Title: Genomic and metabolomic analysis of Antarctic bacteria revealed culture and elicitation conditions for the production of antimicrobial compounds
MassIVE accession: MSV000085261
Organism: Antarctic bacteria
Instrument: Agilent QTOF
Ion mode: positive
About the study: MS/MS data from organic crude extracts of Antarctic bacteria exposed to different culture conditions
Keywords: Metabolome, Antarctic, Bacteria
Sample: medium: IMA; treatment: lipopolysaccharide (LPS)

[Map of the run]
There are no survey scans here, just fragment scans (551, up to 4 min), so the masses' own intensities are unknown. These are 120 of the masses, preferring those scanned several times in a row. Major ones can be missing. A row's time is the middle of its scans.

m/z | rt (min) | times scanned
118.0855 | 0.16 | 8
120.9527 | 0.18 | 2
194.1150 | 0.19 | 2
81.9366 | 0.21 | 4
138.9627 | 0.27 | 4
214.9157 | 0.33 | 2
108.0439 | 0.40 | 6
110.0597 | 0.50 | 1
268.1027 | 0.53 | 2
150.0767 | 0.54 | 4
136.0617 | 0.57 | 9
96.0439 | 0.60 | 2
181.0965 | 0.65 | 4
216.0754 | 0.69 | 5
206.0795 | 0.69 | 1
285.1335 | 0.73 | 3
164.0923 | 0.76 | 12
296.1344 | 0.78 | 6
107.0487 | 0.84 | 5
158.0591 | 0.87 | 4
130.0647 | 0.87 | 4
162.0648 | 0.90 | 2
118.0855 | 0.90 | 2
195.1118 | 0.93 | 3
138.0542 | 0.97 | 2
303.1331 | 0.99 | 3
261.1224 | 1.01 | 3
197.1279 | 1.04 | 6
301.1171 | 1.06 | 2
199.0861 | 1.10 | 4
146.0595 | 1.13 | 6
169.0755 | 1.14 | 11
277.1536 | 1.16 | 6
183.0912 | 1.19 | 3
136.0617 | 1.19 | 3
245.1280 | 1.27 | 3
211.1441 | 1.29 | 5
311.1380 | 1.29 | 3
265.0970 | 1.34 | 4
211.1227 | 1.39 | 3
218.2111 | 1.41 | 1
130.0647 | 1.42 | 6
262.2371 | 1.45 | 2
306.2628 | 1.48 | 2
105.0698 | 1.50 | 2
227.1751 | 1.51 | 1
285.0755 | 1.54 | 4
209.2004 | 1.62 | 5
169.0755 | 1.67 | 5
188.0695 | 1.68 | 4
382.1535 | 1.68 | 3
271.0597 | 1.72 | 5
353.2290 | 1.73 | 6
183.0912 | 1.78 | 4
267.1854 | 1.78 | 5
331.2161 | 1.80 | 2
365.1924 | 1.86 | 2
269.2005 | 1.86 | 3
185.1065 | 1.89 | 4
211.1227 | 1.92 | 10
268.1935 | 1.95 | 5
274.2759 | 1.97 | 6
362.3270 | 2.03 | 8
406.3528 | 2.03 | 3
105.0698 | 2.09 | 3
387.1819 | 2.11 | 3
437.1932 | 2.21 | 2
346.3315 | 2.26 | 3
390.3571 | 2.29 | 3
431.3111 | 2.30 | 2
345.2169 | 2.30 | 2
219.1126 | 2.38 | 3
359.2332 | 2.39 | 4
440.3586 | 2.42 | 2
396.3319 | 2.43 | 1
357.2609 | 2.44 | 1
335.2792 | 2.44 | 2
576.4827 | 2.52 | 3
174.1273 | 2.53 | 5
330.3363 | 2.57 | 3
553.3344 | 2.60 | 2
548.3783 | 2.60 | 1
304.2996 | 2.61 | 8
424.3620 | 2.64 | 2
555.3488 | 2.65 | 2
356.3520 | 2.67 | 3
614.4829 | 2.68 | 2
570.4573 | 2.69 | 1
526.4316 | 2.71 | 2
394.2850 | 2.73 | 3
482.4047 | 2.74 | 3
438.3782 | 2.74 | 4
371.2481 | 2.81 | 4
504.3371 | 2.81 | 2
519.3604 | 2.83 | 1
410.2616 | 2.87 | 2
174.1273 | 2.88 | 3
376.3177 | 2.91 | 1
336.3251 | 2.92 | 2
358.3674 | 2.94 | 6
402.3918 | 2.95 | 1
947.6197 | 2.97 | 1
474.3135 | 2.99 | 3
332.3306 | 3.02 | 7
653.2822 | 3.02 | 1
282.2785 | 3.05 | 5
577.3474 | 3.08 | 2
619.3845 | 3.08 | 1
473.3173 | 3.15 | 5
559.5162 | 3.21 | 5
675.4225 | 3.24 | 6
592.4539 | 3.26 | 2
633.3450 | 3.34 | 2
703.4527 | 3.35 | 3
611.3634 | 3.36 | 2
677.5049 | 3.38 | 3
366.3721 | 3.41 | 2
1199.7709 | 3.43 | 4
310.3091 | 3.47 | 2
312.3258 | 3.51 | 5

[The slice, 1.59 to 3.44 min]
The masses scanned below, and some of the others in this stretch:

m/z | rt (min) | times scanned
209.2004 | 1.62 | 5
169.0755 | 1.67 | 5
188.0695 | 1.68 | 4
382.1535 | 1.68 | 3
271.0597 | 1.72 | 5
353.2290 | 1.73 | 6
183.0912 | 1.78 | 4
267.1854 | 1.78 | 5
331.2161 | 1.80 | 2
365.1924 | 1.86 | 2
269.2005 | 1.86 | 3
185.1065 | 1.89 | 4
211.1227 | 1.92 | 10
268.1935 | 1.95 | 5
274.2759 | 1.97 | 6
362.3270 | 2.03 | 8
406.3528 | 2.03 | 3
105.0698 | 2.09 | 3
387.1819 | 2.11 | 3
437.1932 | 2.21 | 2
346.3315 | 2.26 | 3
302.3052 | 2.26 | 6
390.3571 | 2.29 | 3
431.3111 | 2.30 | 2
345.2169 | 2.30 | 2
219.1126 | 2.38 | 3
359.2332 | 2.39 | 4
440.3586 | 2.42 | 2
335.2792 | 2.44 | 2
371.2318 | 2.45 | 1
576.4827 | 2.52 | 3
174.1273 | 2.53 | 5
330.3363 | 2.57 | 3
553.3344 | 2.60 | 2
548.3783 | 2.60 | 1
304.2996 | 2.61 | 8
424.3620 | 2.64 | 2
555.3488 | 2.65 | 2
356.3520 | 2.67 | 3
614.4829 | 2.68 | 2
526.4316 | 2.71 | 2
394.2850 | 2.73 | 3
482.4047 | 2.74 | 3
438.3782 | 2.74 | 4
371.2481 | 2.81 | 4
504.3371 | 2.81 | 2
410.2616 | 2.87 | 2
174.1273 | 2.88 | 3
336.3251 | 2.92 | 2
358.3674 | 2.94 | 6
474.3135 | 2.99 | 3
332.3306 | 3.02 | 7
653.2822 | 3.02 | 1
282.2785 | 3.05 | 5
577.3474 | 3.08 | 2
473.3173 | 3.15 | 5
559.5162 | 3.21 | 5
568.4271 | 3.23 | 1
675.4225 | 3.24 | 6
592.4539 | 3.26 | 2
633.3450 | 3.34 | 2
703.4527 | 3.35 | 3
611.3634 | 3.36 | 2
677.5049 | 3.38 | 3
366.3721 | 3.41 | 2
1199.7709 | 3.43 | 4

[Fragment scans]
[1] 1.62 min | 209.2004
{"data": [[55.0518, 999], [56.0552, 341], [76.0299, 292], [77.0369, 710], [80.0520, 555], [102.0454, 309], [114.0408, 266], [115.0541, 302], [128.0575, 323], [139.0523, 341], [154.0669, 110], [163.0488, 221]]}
The ion is C13H25N2+. A better scan would help confirm this. Some main peaks are unassigned, so the spectrum may be mixed.

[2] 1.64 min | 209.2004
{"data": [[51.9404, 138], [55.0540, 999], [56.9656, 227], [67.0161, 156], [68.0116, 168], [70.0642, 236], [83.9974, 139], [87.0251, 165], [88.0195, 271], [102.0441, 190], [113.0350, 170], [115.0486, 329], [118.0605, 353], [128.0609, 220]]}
Ion formula probably C13H25N2+. A better scan would help confirm this. Some main peaks are unassigned, so the spectrum may be mixed.

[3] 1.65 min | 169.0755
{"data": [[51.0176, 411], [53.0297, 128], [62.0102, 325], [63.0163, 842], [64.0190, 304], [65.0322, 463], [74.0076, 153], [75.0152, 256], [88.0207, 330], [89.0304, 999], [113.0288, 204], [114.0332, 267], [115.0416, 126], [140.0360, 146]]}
The ion is C11H9N2+. A better scan would help confirm this. Some main peaks are unassigned, so the spectrum may be mixed.

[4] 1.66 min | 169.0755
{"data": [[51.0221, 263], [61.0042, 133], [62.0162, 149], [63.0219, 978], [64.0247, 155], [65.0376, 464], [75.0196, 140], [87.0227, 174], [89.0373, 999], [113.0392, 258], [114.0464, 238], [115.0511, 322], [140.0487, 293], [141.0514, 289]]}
[M+H]+ of C11H8N2; best candidate, uncertain: Norharman, c1ccc2c(c1)[nH]c1cnccc12. Estimated probability 0.53.
Ranked candidates for C11H8N2 [M+H]+:
Norharman, c1ccc2c(c1)[nH]c1cnccc12 0.53
C1=Cc2c[nH]c3cccc(c23)C=N1 0.04
not listed 0.43
Assigned peaks:
51.0221 C4H3+
63.0219 C5H3+
65.0376 C5H5+
89.0373 C7H5+
113.0392 C9H5+
140.0487 C10H6N+

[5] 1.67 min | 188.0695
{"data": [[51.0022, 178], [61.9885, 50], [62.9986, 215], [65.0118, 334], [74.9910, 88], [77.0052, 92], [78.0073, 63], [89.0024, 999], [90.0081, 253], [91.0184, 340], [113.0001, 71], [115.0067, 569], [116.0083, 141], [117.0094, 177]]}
The ion is C11H10NO2+. A better scan would help confirm this.

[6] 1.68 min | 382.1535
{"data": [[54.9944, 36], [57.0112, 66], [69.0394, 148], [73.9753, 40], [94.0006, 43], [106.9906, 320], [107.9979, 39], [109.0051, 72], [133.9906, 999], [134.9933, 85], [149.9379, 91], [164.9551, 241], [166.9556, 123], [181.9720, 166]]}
[M+H]+ of C16H23N5O4S; best candidate, uncertain: CSc1nc(NCC=C(C)C)c2ncn(C3OC(CO)C(O)C3O)c2n1. A better scan would help confirm this. Estimated probability 0.58.
Ranked candidates for C16H23N5O4S [M+H]+:
CSc1nc(NCC=C(C)C)c2ncn(C3OC(CO)C(O)C3O)c2n1 0.58
not listed 0.42
Assigned peaks:
133.9906 C3H4NO3S+

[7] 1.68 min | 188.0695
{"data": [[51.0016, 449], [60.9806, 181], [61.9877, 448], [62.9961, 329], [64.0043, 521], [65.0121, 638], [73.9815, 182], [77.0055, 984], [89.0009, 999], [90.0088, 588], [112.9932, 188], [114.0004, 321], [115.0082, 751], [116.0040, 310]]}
The ion is C11H10NO2+. A better scan would help confirm this. Some main peaks are unassigned, so the spectrum may be mixed.

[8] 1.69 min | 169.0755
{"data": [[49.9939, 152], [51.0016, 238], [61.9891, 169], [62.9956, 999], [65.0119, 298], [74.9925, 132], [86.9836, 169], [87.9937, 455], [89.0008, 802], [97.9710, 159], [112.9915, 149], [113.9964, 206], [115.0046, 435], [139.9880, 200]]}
The ion is C11H9N2+. A better scan would help confirm this. Some main peaks are unassigned, so the spectrum may be mixed.

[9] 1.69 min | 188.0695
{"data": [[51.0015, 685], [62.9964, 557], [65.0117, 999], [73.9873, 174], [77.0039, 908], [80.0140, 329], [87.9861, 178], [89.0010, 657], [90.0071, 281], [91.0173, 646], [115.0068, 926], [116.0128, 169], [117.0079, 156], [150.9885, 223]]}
The ion is C11H10NO2+. A better scan would help confirm this. Some main peaks are unassigned, so the spectrum may be mixed.

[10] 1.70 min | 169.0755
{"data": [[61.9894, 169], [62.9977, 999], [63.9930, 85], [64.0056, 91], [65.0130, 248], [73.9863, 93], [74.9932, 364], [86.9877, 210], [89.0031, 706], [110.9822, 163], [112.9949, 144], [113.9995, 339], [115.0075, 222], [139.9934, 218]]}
The ion is C11H9N2+. A better scan would help confirm this. Some main peaks are unassigned, so the spectrum may be mixed.

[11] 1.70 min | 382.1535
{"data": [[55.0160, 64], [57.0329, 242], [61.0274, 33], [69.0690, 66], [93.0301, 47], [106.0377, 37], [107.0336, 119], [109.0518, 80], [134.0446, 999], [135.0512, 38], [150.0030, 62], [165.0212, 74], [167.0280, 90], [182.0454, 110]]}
[M+H]+ of C16H23N5O4S; best candidate, uncertain: CSc1nc(NCC=C(C)C)c2ncn(C3OC(CO)C(O)C3O)c2n1. Estimated probability 0.61. Class: Purine nucleosides.
Ranked candidates for C16H23N5O4S [M+H]+:
CSc1nc(NCC=C(C)C)c2ncn(C3OC(CO)C(O)C3O)c2n1 0.61
not listed 0.39
Assigned peaks:
57.0329 C3H5O+
69.0690 C5H9+
167.0280 C7H7N2OS+

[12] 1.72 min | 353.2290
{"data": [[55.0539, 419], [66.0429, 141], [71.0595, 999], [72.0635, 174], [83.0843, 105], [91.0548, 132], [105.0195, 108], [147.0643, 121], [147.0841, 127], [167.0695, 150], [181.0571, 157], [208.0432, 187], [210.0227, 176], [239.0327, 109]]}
Ion formula probably C20H33O5+. A better scan would help confirm this. Some main peaks are unassigned, so the spectrum may be mixed.

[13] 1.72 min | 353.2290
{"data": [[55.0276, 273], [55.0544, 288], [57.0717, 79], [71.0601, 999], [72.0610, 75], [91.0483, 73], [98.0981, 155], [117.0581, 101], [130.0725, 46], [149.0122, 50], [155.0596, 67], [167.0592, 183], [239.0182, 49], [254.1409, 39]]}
Ion formula probably C20H33O5+. A better scan would help confirm this. Some main peaks are unassigned, so the spectrum may be mixed.

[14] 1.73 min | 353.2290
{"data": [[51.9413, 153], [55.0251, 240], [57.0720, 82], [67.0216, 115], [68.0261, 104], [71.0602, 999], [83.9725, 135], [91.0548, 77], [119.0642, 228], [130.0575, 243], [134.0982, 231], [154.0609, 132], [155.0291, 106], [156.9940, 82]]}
Ion formula probably C20H33O5+. A better scan would help confirm this. Some main peaks are unassigned, so the spectrum may be mixed.

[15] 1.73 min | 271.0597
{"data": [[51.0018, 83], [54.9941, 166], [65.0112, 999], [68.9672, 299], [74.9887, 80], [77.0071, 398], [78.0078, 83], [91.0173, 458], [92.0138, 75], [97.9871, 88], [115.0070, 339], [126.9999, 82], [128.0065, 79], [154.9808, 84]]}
The ion is C15H11O5+. A better scan would help confirm this. Some main peaks are unassigned, so the spectrum may be mixed.

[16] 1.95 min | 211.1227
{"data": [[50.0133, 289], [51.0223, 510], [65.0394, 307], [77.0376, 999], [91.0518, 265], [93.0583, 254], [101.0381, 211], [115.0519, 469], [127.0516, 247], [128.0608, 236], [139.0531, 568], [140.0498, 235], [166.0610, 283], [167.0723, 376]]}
Ion C14H15N2+, likely [M+H]+ of C14H14N2; structure open. Estimated probability 0.86.
Ranked candidates for C14H14N2 [M+H]+:
N,N-diphenylaziridin-1-amine, c1ccc(N(c2ccccc2)N2CC2)cc1 0.07
2-ethenyl-1,1-diphenylhydrazine, C=CNN(c1ccccc1)c1ccccc1 0.05
not listed 0.88
Assigned peaks:
51.0223 C4H3+
65.0394 C5H5+
77.0376 C6H5+
101.0381 C8H5+
139.0531 C11H7+
140.0498 C10H6N+

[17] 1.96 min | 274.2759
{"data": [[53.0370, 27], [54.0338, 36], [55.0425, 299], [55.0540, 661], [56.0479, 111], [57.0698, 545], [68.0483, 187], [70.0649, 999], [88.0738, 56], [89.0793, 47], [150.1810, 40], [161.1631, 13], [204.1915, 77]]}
Level 3: C16H35NO2 | [M+H]+ | Lauryldiethanolamine or isomer | CCCCCCCCCCCCN(CCO)CCO Branching and double-bond position are not determined by this spectrum.
Assigned peaks:
55.0540 C4H7+
57.0698 C4H9+
68.0483 C4H6N+
70.0649 C4H8N+
88.0738 C4H10NO+

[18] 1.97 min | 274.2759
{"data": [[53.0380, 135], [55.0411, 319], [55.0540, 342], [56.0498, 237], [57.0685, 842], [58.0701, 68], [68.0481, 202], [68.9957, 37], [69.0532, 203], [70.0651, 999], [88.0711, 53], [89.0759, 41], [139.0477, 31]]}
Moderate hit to Lauryldiethanolamine, CCCCCCCCCCCCN(CCO)CCO; C16H35NO2 as [M+H]+. The formula is firmer than the structure. Chain, branch and double-bond positions are not determined.
Assigned peaks:
55.0540 C4H7+
56.0498 C3H6N+
57.0685 C4H9+
68.0481 C4H6N+
70.0651 C4H8N+

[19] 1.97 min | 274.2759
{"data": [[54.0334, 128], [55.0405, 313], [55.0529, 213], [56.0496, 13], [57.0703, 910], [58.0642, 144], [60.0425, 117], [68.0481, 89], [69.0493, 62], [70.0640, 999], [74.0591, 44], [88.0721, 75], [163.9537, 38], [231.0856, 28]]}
Formula C16H35NO2, ion [M+H]+. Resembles Lauryldiethanolamine (CCCCCCCCCCCCN(CCO)CCO) but not peak for peak; possibly an isomer. The spectrum does not place double bonds or branches.
Assigned peaks:
55.0529 C4H7+
56.0496 C3H6N+
57.0703 C4H9+
58.0642 C3H8N+
68.0481 C4H6N+
70.0640 C4H8N+
74.0591 C3H8NO+

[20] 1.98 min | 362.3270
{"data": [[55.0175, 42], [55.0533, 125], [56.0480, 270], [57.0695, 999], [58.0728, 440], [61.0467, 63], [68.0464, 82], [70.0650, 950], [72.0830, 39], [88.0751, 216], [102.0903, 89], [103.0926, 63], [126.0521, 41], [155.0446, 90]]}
Ion C20H44NO4+, likely [M+H]+ of C20H43NO4; structure open. Estimated probability 0.90.
Ranked candidates for C20H43NO4 [M+H]+:
CCCCCCCCCCCCN(CCOCCO)CCOCCO 0.22
CCCCCCCCCCCCOCCOCCN(CCO)CCO (in silico) 0.05
not listed 0.73
Assigned peaks:
55.0175 C3H3O+
55.0533 C4H7+
56.0480 C3H6N+
57.0695 C4H9+
70.0650 C4H8N+
88.0751 C4H10NO+
102.0903 C5H12NO+

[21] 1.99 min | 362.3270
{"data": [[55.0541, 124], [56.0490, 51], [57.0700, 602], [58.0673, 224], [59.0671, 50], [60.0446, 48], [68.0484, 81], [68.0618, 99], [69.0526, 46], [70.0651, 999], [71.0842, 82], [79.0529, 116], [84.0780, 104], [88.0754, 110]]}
Ion C20H44NO4+, likely [M+H]+ of C20H43NO4; structure open. Estimated probability 0.92. Class: Organonitrogen compounds.
Ranked candidates for C20H43NO4 [M+H]+:
CCCCCCCCCCCCN(CCOCCO)CCOCCO 0.22
CCCCCCCCCCCCOCCOCCN(CCO)CCO (in silico) 0.05
not listed 0.73
Assigned peaks:
55.0541 C4H7+
56.0490 C3H6N+
57.0700 C4H9+
60.0446 C2H6NO+
68.0484 C4H6N+
70.0651 C4H8N+
71.0842 C5H11+
79.0529 C6H7+
88.0754 C4H10NO+

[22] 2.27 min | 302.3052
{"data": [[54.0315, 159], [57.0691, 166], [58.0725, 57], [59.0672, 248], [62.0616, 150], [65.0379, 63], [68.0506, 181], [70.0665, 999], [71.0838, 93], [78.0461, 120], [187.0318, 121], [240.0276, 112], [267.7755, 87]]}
Ion C18H40NO2+, likely [M+H]+ of C18H39NO2; structure open. Estimated probability 0.94.
Ranked candidates:
2,2'-(Tetradecylimino)diethanol, CCCCCCCCCCCCCCN(CCO)CCO as [M+H]+ 0.16
ethyl hexadecanoate, CCCCCCCCCCCCCCCC(=O)OCC as [M+NH4]+ 0.05
not listed 0.79
Assigned peaks:
57.0691 C4H9+
65.0379 C5H5+
68.0506 C4H6N+
70.0665 C4H8N+
71.0838 C5H11+

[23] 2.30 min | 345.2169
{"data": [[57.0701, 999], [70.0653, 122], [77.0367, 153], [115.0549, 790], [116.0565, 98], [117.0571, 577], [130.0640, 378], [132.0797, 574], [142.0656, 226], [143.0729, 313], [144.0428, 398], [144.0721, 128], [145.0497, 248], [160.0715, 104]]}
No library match. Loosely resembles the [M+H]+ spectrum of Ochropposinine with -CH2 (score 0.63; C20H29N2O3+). No formula scored well. Fragments with one fitting formula: 70.0653 C4H8N+, 57.0701 C4H9+.

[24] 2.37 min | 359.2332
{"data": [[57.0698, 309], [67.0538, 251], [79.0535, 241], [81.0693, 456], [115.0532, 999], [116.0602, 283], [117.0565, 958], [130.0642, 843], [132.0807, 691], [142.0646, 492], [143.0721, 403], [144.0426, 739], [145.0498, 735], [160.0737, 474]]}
Ion C21H31N2O3+, likely [M+H]+ of C21H30N2O3; structure open. Estimated probability 0.98.
Ranked candidates for C21H30N2O3 [M+H]+:
CCCCCCCCC(=O)NC(Cc1c[nH]c2ccccc12)C(=O)OC (in silico) 0.18
not listed 0.82
Assigned peaks:
57.0698 C4H9+
67.0538 C5H7+
79.0535 C6H7+
81.0693 C6H9+
115.0532 C9H7+
130.0642 C9H8N+
132.0807 C9H10N+
142.0646 C10H8N+
144.0426 C9H6NO+
160.0737 C10H10NO+

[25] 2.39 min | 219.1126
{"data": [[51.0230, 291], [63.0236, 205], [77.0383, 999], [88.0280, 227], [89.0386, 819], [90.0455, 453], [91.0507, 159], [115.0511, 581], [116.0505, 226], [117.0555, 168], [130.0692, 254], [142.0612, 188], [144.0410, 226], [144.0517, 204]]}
Ion C12H15N2O2+, likely [M+H]+ of C12H14N2O2; structure open. Estimated probability 0.90.
Assigned peaks:
51.0230 C4H3+
63.0236 C5H3+
77.0383 C6H5+
89.0386 C7H5+
115.0511 C4H7N2O2+
116.0505 C8H6N+

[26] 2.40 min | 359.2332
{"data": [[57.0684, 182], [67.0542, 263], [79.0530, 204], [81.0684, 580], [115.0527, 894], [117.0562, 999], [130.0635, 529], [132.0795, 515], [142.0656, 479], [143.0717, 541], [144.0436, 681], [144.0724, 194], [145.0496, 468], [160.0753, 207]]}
Ion C21H31N2O3+, likely [M+H]+ of C21H30N2O3; structure open. Estimated probability 0.98. Class: Carboxylic acids and derivatives.
Ranked candidates for C21H30N2O3 [M+H]+:
CCCCCCCCC(=O)NC(Cc1c[nH]c2ccccc12)C(=O)OC (in silico) 0.18
not listed 0.82
Assigned peaks:
57.0684 C4H9+
67.0542 C5H7+
79.0530 C6H7+
81.0684 C6H9+
115.0527 C9H7+
130.0635 C9H8N+
132.0795 C9H10N+
142.0656 C10H8N+
144.0436 C9H6NO+
160.0753 C10H10NO+

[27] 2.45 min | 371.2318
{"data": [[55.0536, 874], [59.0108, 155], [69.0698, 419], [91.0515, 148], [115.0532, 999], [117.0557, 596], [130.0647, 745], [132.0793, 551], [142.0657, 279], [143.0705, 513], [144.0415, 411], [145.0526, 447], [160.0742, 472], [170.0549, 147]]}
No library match. Candidate ion formulas, none certain: C22H31N2O3+, score 0.42. Fragments with one fitting formula: 69.0698 C5H9+, 55.0536 C4H7+.

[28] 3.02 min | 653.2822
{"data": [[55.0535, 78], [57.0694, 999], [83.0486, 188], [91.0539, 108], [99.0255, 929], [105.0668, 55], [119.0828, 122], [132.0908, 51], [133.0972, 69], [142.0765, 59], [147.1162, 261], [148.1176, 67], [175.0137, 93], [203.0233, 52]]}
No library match. No formula scored well. Fragments with one fitting formula: 57.0694 C4H9+, 55.0535 C4H7+.

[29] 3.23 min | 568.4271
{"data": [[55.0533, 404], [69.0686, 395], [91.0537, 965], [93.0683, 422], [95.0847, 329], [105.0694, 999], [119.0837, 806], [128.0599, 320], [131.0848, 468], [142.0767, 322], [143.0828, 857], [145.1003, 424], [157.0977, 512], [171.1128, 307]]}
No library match. No formula scored well. Fragments with one fitting formula: 69.0686 C5H9+, 55.0533 C4H7+.

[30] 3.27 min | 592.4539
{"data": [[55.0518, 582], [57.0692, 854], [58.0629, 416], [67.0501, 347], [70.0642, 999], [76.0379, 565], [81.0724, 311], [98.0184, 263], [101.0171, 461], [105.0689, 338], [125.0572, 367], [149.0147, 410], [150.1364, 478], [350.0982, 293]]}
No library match. No formula scored well. Fragments with one fitting formula: 76.0379 C2H6NO2+, 70.0642 C4H8N+, 57.0692 C4H9+. Often a marker: 70.0642 (proline immonium); isomers are possible.

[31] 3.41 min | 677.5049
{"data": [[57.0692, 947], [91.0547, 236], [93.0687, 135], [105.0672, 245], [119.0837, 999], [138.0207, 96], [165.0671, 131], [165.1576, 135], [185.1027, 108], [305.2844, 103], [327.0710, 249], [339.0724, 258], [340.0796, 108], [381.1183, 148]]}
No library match. No formula scored well. Fragments with one fitting formula: 91.0547 C7H7+, 57.0692 C4H9+. Often a marker: 91.0547 (benzyl or tropylium); isomers are possible.

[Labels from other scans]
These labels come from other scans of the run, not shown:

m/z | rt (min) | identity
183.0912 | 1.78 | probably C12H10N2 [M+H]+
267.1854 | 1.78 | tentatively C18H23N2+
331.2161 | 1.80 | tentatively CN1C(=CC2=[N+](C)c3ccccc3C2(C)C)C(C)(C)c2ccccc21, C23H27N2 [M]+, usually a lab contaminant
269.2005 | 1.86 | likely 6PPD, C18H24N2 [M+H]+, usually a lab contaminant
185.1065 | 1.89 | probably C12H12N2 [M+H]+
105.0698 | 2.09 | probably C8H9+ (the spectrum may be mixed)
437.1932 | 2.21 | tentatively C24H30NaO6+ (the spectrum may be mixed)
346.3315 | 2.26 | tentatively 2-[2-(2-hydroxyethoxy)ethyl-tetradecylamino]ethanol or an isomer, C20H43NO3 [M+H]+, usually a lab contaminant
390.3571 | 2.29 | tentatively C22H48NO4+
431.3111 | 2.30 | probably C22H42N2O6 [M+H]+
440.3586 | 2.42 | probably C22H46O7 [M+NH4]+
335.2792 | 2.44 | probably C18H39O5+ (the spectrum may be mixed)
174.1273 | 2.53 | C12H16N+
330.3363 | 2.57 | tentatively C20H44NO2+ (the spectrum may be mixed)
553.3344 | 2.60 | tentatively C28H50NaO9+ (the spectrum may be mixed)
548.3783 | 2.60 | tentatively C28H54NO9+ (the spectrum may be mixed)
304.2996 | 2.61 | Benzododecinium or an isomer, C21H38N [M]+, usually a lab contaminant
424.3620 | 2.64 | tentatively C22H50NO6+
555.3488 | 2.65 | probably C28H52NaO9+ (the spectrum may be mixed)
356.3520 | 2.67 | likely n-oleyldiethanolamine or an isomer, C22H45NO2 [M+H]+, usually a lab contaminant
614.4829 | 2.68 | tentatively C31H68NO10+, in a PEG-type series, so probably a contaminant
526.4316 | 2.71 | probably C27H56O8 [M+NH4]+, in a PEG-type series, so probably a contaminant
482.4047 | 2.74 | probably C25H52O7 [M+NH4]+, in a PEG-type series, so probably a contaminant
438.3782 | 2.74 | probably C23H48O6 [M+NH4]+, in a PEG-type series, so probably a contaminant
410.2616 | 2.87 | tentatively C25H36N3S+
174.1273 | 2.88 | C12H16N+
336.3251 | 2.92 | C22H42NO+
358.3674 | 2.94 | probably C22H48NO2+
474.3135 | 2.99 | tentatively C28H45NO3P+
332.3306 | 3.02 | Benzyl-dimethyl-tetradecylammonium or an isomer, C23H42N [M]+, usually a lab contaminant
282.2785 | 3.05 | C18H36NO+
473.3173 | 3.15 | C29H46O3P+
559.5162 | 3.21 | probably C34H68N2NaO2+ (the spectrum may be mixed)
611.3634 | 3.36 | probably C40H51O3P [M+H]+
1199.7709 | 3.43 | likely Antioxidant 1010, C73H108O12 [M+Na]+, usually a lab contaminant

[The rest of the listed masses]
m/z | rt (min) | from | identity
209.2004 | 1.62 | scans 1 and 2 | probably C13H25N2+ (the spectrum may be mixed)
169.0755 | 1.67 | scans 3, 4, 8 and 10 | tentatively Norharman, C11H8N2 [M+H]+
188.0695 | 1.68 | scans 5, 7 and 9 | probably C11H10NO2+
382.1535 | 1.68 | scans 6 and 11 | tentatively CSc1nc(NCC=C(C)C)c2ncn(C3OC(CO)C(O)C3O)c2n1, C16H23N5O4S [M+H]+
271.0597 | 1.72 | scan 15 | probably C15H11O5+ (the spectrum may be mixed)
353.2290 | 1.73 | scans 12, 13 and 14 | tentatively C20H33O5+ (the spectrum may be mixed)
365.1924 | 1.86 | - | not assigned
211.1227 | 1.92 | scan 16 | probably C14H14N2 [M+H]+
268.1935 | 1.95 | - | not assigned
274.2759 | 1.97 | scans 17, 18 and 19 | tentatively Lauryldiethanolamine or an isomer, C16H35NO2 [M+H]+, usually a lab contaminant
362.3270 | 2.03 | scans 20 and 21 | probably C20H43NO4 [M+H]+
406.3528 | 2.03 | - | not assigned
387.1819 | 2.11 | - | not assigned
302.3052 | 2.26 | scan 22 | probably C18H39NO2 [M+H]+
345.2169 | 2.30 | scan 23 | not assigned
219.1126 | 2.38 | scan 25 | probably C12H14N2O2 [M+H]+
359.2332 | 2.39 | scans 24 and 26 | probably C21H30N2O3 [M+H]+
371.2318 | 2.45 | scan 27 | not assigned
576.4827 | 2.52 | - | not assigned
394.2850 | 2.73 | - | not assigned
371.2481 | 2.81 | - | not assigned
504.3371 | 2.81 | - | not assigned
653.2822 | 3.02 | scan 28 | not assigned
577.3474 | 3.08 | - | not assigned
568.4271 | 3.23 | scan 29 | not assigned
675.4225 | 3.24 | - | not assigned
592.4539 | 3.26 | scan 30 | not assigned
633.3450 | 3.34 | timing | probably [M+Na]+ of the molecule that gives 611.3634 (C40H51O3P)
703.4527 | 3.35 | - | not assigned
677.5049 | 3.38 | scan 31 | not assigned
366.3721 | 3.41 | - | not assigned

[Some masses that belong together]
- At 3.36 min, 2 masses probably come from one molecule, C40H51O3P: 611.3634 [M+H]+ and 633.3450 [M+Na]+.